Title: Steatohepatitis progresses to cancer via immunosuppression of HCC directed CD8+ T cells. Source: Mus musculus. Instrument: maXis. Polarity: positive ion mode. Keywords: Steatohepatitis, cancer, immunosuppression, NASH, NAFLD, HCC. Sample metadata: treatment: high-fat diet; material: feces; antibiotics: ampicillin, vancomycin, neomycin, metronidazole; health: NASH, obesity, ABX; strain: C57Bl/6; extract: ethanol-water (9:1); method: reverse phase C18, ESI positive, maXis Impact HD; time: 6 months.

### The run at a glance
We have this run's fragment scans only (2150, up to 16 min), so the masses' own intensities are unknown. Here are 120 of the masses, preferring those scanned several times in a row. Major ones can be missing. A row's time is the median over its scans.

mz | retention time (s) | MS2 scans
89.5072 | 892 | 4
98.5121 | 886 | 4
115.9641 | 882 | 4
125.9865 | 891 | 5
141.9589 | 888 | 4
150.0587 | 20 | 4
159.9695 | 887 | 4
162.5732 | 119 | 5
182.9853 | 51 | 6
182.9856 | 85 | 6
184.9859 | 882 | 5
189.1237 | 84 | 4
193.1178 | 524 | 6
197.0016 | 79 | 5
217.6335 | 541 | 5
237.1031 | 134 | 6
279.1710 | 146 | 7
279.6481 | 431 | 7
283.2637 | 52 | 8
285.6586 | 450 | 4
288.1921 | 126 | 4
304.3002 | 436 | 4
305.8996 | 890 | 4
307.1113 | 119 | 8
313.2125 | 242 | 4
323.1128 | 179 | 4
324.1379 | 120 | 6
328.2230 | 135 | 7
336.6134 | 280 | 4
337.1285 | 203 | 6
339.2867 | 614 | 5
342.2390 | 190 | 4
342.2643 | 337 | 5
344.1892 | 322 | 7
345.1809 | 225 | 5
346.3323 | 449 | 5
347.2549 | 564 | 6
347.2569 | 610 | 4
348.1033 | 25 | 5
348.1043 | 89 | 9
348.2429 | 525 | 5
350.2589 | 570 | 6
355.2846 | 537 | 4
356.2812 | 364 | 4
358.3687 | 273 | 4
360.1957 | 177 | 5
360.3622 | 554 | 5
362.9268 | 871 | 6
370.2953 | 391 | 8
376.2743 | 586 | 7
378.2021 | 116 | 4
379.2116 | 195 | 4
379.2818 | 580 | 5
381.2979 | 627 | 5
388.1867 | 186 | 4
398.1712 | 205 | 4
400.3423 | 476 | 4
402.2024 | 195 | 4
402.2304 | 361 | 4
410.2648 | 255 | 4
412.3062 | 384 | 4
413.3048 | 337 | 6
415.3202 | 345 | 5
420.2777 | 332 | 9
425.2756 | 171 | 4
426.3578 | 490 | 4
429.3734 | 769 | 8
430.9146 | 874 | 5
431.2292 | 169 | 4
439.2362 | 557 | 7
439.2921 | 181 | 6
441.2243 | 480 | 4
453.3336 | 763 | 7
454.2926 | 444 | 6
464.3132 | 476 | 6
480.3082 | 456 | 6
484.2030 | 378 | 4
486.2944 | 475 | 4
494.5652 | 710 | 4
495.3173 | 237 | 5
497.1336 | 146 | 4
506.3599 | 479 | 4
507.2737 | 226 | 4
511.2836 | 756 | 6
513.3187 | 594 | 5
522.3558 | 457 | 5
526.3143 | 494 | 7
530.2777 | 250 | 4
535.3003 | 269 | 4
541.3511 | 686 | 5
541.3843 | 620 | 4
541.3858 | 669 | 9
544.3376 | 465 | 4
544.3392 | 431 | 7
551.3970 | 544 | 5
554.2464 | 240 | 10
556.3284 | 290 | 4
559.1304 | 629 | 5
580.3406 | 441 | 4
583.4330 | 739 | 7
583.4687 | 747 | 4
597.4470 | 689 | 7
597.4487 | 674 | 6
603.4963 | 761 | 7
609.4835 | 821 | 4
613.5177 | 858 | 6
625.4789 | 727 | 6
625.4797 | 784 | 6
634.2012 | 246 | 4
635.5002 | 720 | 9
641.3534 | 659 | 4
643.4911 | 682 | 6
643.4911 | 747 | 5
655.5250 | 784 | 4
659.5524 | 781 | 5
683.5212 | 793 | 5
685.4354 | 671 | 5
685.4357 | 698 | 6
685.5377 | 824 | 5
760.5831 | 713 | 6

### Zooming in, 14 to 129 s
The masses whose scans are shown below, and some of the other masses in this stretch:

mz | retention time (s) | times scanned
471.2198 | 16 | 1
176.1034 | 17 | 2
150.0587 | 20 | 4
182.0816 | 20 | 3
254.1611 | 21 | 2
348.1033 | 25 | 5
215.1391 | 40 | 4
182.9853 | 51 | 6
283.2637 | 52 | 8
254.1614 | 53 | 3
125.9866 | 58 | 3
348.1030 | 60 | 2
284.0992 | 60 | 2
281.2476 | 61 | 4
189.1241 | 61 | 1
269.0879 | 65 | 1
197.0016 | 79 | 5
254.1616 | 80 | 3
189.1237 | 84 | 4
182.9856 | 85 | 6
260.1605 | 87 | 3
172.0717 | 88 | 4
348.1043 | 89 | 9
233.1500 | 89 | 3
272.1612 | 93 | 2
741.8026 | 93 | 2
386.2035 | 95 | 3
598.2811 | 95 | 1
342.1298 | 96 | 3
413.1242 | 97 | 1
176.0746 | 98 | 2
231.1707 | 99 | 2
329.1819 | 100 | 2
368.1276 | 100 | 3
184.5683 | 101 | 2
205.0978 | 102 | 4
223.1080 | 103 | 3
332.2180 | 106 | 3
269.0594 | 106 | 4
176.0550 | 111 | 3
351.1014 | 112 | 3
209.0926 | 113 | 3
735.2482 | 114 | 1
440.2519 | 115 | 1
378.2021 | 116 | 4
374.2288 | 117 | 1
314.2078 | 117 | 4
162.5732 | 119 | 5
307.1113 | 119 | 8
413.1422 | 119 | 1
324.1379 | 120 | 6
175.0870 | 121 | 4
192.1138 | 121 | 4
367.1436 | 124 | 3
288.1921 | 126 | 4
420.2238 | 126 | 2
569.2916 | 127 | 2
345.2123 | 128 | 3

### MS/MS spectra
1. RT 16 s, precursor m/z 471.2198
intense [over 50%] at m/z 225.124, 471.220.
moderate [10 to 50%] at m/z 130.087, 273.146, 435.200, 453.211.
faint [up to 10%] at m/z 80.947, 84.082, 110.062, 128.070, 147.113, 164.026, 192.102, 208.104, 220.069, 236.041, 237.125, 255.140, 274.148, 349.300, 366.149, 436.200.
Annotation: Composition C18H35N2O12+; not identified further.

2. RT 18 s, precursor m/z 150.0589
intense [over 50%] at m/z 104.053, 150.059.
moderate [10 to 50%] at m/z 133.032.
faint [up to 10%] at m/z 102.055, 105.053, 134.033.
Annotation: Best structure, with high confidence: Methionine, CSCCC(N)C(=O)O (C5H11NO2S, [M+H]+). Class: Carboxylic acids and derivatives.
Structure candidates for C5H11NO2S [M+H]+, most likely first:
0.91 Methionine, CSCCC(N)C(=O)O
0.09 something else

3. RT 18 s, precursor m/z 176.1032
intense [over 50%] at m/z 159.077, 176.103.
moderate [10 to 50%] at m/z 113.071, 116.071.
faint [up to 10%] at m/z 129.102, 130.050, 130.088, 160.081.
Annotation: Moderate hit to Citrulline, NC(=O)NCCCC(N)C(=O)O; C6H13N3O3 as [M+H]+. The formula is firmer than the structure. (Organic acids and derivatives > Carboxylic acids and derivatives)

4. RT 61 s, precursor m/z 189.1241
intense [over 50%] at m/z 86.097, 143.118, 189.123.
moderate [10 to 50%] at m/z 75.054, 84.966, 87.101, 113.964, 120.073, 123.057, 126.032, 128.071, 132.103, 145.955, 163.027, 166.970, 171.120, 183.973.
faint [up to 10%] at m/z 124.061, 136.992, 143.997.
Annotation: Ion C8H17N2O3+, likely [M+H]+ of C8H16N2O3; structure open. Class: Carboxylic acids and derivatives.
Structure candidates for C8H16N2O3 [M+H]+, most likely first:
0.29 Gly-Leu, CC(C)CC(NC(=O)CN)C(=O)O
0.13 Gly-Ile, CCC(C)C(NC(=O)CN)C(=O)O
0.58 something else

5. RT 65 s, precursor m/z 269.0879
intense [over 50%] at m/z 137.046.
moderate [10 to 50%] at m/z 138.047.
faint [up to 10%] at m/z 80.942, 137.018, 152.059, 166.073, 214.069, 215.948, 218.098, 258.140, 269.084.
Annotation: Ion C10H13N4O5+, likely [M+H]+ of C10H12N4O5; structure open.
Structure candidates for C10H12N4O5 [M+H]+, most likely first:
0.22 Allopurinol riboside, OCC1OC(n2ncc3c(O)ncnc32)C(O)C1O
0.09 Inosine, O=c1nc[nH]c2c1ncn2C1OC(CO)C(O)C1O
0.69 something else

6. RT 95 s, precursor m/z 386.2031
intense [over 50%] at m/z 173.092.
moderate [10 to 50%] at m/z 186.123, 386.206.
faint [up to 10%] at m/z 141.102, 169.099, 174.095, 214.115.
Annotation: Ion C16H28N5O6+, likely [M+H]+ of C16H27N5O6; structure open.
Structure candidates for C16H27N5O6 [M+H]+, most likely first:
0.18 CC(C)C(NC(=O)C(N)CC(N)=O)C(=O)N1CCCC1C(=O)NCC(=O)O (in silico)
0.82 something else

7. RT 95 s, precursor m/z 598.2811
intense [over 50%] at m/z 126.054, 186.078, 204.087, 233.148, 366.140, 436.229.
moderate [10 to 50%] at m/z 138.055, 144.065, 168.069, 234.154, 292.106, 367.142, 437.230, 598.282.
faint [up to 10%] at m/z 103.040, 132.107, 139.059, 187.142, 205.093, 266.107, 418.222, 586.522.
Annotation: Ion C24H44N3O14+, likely [M+H]+ of C24H43N3O14; structure open. Class: Organooxygen compounds.
Structure candidates for C24H43N3O14 [M+H]+, most likely first:
0.11 CCC(C)C(NC(=O)C(N)C(C)OC1OC(CO)C(O)C(OC2OC(CO)C(O)C(O)C2O)C1NC(C)=O)C(=O)O (in silico)
0.04 CC(=O)NC1C(OC(C)C(N)C(=O)NC(CC(C)C)C(=O)O)OC(CO)C(O)C1OC1OC(CO)C(O)C(O)C1O (in silico)
0.85 something else

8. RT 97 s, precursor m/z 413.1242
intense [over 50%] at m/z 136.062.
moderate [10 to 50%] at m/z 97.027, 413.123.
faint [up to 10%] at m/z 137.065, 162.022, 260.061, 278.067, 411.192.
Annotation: Ion C15H21N6O6S+, likely [M+H]+ of C15H20N6O6S; structure open. Class: 5'-deoxyribonucleosides.
Structure candidates for C15H20N6O6S [M+H]+, most likely first:
0.22 CC(=O)NC(CSCC1OC(n2cnc3c(N)ncnc32)C(O)C1O)C(=O)O (in silico)
0.78 something else

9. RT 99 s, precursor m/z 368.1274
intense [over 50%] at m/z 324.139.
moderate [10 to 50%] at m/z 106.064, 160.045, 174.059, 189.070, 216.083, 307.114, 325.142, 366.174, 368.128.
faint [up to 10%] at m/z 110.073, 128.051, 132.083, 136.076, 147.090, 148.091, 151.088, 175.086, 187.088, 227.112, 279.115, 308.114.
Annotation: Ion C16H22N3O5S+, likely [M+H]+ of C16H21N3O5S; structure open. Class: Carboxylic acids and derivatives.
Structure candidates for C16H21N3O5S [M+H]+, most likely first:
0.51 CC1(C)SC(C(NC(=O)C(N)c2ccccc2)C(=O)O)NC1C(=O)O
0.49 something else

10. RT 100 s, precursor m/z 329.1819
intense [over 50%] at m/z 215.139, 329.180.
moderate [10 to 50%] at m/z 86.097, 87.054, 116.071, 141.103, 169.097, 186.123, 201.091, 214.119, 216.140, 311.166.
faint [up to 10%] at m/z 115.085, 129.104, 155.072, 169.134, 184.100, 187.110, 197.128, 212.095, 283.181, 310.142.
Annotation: Ion C14H25N4O5+, likely [M+H]+ of C14H24N4O5; structure open.

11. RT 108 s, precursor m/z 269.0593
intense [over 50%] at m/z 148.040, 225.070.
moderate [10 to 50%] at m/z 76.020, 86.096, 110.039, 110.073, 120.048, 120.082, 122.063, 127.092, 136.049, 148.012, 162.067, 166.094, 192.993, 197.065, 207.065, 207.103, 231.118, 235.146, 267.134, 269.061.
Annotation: Losses from the precursor: CO2 to 225.070. Ion C11H13N2O4S+, likely [M+H]+ of C11H12N2O4S; structure open. This scan alone may not settle the call.

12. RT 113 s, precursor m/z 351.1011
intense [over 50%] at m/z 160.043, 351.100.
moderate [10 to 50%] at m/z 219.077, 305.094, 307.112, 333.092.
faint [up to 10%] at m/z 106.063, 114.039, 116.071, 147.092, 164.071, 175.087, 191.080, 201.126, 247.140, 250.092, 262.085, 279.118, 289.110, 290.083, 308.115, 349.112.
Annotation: Ion C16H19N2O5S+, likely [M+H]+ of C16H18N2O5S; structure open.
Structure candidates for C16H18N2O5S [M+H]+, most likely first:
0.10 CC1(C)SC2C(NC(=O)C(O)c3ccccc3)C(=O)N2C1C(=O)O
0.90 something else

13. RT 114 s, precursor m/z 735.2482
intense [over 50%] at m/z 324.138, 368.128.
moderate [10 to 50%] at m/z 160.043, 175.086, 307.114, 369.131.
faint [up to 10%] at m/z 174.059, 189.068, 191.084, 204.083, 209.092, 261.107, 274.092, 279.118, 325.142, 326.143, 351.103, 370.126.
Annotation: Best ion formula, uncertain: C32H43N6O10S2+. Class: Carboxylic acids and derivatives.

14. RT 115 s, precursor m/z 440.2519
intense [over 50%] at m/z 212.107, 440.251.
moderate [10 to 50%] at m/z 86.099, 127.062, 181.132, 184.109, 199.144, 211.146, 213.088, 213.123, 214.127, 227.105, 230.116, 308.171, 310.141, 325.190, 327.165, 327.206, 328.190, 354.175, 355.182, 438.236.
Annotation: Ion C20H34N5O6+, likely [M+H]+ of C20H33N5O6; structure open. This scan alone may not settle the call.

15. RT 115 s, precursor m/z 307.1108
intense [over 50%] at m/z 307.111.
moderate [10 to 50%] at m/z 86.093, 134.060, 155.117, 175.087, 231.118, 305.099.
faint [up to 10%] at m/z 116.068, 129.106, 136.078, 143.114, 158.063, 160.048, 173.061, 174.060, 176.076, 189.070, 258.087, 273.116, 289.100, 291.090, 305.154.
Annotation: Losses from the precursor: H2O to 289.100. Ion C15H19N2O3S+, likely [M+H]+ of C15H18N2O3S; structure open. This scan alone may not settle the call.

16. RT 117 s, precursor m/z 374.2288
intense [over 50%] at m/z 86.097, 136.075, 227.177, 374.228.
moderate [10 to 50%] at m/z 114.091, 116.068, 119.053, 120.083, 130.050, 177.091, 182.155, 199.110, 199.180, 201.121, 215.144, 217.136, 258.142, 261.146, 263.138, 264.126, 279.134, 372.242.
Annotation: Ion C17H32N3O6+, likely [M+H]+ of C17H31N3O6; structure open. This scan alone may not settle the call.
Structure candidates for C17H31N3O6 [M+H]+, most likely first:
0.24 Leu-Leu-Glu, CC(C)CC(N)C(=O)NC(CC(C)C)C(=O)NC(CCC(=O)O)C(=O)O
0.08 Ile-Ile-Glu, CCC(C)C(N)C(=O)NC(C(=O)NC(CCC(=O)O)C(=O)O)C(C)CC
0.08 Ile-Leu-Glu, CCC(C)C(N)C(=O)NC(CC(C)C)C(=O)NC(CCC(=O)O)C(=O)O
0.05 Leu-Ile-Glu, CCC(C)C(NC(=O)C(N)CC(C)C)C(=O)NC(CCC(=O)O)C(=O)O
0.55 something else

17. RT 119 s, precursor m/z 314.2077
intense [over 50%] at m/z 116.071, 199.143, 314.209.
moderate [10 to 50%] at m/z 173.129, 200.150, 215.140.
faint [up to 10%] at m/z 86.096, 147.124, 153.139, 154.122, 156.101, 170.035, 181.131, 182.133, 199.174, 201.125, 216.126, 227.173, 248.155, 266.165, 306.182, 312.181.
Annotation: Ion C15H28N3O4+, likely [M+H]+ of C15H27N3O4; structure open.

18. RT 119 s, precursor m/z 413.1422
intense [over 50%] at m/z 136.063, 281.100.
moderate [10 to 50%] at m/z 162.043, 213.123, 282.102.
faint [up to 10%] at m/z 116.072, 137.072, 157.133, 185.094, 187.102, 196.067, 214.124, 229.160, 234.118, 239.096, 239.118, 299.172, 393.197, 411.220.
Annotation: Losses from the precursor: C5H8O4 to 281.100. [M+H]+ of C15H20N6O8, probably N6-Threonylcarbamoyladenosine, CC(O)C(NC(=O)Nc1ncnc2c1ncn2C1OC(CO)C(O)C1O)C(=O)O. Class: Purine nucleosides.
Structure candidates for C15H20N6O8 [M+H]+, most likely first:
0.76 N6-Threonylcarbamoyladenosine, CC(O)C(NC(=O)Nc1ncnc2c1ncn2C1OC(CO)C(O)C1O)C(=O)O
0.06 CC(O)C(NC(=O)N(c1ncnc2nc[nH]c12)C1OC(CO)C(O)C1O)C(=O)O
0.18 something else

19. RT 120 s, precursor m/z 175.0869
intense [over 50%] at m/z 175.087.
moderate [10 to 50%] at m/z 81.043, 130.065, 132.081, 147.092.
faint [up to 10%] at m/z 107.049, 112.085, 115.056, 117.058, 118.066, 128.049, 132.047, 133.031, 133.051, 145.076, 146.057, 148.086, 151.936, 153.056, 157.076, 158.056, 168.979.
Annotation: Composition C10H11N2O+; not identified further.

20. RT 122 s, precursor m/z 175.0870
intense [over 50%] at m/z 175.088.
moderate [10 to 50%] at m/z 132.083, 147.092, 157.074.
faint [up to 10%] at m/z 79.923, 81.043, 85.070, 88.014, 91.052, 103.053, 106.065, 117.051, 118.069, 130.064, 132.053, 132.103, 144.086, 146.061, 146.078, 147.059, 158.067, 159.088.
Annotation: Losses from the precursor: CO to 147.092. Ion C10H11N2O+, likely [M+H]+ of C10H10N2O; structure open.

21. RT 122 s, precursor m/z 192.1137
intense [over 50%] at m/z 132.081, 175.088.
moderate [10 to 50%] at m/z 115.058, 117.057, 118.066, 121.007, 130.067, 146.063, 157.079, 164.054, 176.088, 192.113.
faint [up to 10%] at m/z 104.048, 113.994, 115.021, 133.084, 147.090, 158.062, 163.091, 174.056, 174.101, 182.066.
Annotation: Comes out with scan 20, and the two masses fit one molecule, C10H10N2O, as [M+H]+ there and [M+NH4]+ here. That would make the ion C10H14N3O+.

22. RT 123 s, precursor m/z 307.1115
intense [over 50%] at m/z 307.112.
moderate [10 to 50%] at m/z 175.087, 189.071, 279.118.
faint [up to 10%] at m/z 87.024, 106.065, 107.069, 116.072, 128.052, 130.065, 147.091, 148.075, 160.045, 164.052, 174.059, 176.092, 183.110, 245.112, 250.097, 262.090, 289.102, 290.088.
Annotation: Losses from the precursor: H2O to 289.102, CO to 279.118, CH3NO to 262.090. Best ion formula, uncertain: C15H19N2O3S+. Possibly formed in the source.

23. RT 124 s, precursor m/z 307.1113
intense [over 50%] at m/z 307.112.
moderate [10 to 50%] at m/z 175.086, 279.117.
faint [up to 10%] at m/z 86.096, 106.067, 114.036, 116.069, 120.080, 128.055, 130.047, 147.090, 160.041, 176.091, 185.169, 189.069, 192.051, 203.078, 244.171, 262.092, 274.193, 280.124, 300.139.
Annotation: Losses from the precursor: CO to 279.117, CH3NO to 262.092. Best ion formula, uncertain: C15H19N2O3S+. Possibly formed in the source.

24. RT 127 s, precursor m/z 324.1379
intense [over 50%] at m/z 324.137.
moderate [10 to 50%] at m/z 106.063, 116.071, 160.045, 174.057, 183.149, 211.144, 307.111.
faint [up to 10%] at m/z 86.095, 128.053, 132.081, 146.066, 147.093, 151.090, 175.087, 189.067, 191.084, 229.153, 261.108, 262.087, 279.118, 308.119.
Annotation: Losses from the precursor: NH3 to 307.111, CH3NO to 279.118. [M+H]+ of C15H21N3O3S; best candidate, uncertain: CC1(C)SC(CNC(=O)C(N)c2ccccc2)NC1C(=O)O.
Structure candidates for C15H21N3O3S [M+H]+, most likely first:
0.64 CC1(C)SC(CNC(=O)C(N)c2ccccc2)NC1C(=O)O
0.36 something else

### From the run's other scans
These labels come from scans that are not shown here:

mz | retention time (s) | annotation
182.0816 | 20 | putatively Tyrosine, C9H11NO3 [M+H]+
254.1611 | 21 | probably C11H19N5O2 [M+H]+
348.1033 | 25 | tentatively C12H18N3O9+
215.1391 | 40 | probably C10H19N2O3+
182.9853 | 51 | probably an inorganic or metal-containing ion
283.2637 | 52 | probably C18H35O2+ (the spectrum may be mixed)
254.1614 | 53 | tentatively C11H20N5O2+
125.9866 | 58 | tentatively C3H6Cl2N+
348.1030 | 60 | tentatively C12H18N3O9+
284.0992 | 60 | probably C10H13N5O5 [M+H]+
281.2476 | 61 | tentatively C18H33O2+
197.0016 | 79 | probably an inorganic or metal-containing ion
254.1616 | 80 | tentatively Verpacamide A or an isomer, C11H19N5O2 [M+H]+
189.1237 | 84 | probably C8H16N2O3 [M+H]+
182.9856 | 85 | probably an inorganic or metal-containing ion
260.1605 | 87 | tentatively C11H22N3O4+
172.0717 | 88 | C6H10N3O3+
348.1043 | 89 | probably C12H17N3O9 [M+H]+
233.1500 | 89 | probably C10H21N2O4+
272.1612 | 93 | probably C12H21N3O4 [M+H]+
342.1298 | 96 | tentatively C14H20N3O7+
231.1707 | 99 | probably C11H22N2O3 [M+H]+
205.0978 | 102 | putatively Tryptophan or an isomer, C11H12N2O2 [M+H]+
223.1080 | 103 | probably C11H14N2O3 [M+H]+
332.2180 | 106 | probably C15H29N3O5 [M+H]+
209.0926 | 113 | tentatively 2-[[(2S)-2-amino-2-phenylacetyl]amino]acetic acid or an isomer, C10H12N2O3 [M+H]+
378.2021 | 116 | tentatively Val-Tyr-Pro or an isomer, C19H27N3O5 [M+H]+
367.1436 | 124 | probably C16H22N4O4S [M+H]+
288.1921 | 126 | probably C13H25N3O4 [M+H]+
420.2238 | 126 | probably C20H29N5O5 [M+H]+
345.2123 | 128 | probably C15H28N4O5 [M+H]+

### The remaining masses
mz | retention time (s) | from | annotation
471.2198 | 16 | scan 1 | C18H35N2O12+
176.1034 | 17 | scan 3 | tentatively Citrulline or an isomer, C6H13N3O3 [M+H]+
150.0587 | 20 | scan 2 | Methionine, C5H11NO2S [M+H]+
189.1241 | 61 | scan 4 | probably C8H16N2O3 [M+H]+
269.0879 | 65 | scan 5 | probably C10H12N4O5 [M+H]+
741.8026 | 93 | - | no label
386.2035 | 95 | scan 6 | probably C16H27N5O6 [M+H]+
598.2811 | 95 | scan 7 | probably C24H43N3O14 [M+H]+
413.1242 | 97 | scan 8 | probably C15H20N6O6S [M+H]+
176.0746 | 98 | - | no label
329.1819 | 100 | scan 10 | probably C14H24N4O5 [M+H]+
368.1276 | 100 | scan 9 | probably C16H21N3O5S [M+H]+
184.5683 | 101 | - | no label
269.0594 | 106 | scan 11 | probably C11H12N2O4S [M+H]+
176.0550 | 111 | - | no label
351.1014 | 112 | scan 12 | probably C16H18N2O5S [M+H]+
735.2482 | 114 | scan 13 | tentatively C32H43N6O10S2+
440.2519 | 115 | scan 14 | probably C20H33N5O6 [M+H]+
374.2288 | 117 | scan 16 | probably C17H31N3O6 [M+H]+
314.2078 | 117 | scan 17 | probably C15H27N3O4 [M+H]+
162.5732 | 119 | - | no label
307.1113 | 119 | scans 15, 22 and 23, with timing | probably [M+H-NH3]+ of the molecule that gives 324.1379 (tentatively CC1(C)SC(CNC(=O)C(N)c2ccccc2)NC1C(=O)O)
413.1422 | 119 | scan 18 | likely N6-Threonylcarbamoyladenosine, C15H20N6O8 [M+H]+
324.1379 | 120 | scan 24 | tentatively CC1(C)SC(CNC(=O)C(N)c2ccccc2)NC1C(=O)O, C15H21N3O3S [M+H]+
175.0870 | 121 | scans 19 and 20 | probably C10H10N2O [M+H]+
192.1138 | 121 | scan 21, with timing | probably [M+NH4]+ of the molecule that gives 175.0870 (C10H10N2O)
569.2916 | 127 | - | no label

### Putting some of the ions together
- At 120 s, 2 masses probably come from one molecule, tentatively CC1(C)SC(CNC(=O)C(N)c2ccccc2)NC1C(=O)O (C15H21N3O3S): 324.1379 [M+H]+ and 307.1113 [M+H-NH3]+.
- At 121 s, 2 masses probably come from one molecule, C10H10N2O: 175.0870 [M+H]+ and 192.1138 [M+NH4]+.